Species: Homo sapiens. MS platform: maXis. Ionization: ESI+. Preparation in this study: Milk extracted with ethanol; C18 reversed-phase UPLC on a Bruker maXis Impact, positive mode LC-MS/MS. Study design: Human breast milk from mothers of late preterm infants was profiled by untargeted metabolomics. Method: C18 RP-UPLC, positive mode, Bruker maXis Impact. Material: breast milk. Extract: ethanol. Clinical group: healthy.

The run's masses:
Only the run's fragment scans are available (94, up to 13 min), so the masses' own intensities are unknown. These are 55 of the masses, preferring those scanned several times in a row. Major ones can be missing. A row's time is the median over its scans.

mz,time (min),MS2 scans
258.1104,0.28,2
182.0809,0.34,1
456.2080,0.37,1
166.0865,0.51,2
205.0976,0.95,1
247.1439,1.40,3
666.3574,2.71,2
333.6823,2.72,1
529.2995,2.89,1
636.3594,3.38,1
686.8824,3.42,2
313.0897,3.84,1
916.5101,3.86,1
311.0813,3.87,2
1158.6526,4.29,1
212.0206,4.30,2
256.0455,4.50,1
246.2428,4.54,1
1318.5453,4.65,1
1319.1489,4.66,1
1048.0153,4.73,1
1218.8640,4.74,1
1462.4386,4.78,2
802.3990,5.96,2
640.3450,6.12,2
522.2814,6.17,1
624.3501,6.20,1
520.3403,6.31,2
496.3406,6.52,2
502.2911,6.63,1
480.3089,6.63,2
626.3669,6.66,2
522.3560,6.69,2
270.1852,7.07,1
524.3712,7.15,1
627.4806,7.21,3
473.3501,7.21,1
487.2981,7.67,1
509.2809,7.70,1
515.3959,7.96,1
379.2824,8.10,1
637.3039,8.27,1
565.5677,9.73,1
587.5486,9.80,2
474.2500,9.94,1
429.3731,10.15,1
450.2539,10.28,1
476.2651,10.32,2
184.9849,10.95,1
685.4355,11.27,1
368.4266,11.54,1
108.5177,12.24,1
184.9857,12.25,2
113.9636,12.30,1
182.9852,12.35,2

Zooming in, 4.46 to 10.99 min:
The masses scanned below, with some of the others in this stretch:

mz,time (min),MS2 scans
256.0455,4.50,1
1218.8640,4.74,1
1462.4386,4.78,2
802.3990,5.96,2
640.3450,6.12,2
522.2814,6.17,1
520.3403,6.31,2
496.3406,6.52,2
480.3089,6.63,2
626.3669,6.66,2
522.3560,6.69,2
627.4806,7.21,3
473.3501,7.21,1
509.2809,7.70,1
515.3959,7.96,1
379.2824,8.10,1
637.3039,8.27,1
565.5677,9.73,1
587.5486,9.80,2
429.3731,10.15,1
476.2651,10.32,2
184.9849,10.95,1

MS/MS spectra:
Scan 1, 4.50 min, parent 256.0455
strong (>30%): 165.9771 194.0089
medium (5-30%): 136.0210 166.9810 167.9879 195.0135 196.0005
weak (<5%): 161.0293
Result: Candidate ion formulas, none certain: C10H10NO7+, score 0.82. If right, neutral C10H9NO7, [M+H]+.

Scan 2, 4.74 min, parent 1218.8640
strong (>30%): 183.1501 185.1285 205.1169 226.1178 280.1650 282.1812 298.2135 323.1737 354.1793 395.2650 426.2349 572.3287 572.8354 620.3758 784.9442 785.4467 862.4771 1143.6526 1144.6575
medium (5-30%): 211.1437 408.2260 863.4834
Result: Unassigned.

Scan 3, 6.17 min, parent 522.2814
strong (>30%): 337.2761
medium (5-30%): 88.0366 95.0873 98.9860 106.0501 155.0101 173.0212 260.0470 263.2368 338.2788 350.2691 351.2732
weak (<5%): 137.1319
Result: Composition C24H45NO9P+; not identified further.

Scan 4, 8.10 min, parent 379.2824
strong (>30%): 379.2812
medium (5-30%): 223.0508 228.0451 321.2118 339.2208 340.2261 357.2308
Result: Tentative composition C21H40NaO4+. May be an in-source fragment.

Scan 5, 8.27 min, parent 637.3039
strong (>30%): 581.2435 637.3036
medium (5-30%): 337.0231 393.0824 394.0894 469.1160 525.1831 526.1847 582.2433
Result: Candidate ion formulas, none certain: C33H49O10S+, score 0.22.

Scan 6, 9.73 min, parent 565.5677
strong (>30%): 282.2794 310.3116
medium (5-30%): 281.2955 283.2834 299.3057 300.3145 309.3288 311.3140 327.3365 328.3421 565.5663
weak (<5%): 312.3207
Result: [M+H]+ of C36H72N2O2; probably N-[2-(hexadecanoylamino)ethyl]octadecanamide, CCCCCCCCCCCCCCCCCC(=O)NCCNC(=O)CCCCCCCCCCCCCCC or a near isomer. Class: Fatty Acyls.
Annotated peaks:
281.2955 C18H37N2+
282.2794 C18H36NO+
299.3057 C18H39N2O+
310.3116 C20H40NO+
327.3365 C20H43N2O+
565.5663 C36H73N2O2+ precursor

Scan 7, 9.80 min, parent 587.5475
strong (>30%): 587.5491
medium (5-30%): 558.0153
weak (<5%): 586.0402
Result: Appears at about the same time as scan 6, and the two masses fit one molecule, C36H72N2O2, as [M+H]+ there and [M+Na]+ here. That would make the ion C36H72N2NaO2+.

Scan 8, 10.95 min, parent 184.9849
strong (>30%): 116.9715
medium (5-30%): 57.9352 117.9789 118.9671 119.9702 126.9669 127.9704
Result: Likely inorganic or metal-containing ion.

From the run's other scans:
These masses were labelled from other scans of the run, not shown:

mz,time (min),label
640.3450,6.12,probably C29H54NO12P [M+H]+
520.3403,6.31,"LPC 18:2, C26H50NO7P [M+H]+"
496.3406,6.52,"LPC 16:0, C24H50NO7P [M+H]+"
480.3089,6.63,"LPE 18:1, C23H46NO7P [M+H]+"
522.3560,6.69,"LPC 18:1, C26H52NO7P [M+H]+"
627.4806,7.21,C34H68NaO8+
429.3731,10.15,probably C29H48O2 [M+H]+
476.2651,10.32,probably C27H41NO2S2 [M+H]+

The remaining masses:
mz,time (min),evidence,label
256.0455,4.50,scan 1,unknown
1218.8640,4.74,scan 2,unknown
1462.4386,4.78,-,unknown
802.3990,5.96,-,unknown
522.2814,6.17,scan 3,probably C24H45NO9P+
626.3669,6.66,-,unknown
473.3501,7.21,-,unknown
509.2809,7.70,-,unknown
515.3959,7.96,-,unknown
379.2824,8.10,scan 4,tentatively C21H40NaO4+
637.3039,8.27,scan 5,unknown
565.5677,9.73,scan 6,"likely N-[2-(hexadecanoylamino)ethyl]octadecanamide or an isomer, C36H72N2O2 [M+H]+, usually a lab contaminant"
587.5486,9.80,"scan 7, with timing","probably [M+Na]+ of the molecule that gives 565.5677 (likely N-[2-(hexadecanoylamino)ethyl]octadecanamide or an isomer), usually a lab contaminant"
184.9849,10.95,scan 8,probably an inorganic or metal-containing ion

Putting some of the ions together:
- At 9.73 min, 2 masses probably come from one molecule, likely N-[2-(hexadecanoylamino)ethyl]octadecanamide or an isomer (C36H72N2O2), usually a lab contaminant: 565.5677 [M+H]+ and 587.5486 [M+Na]+.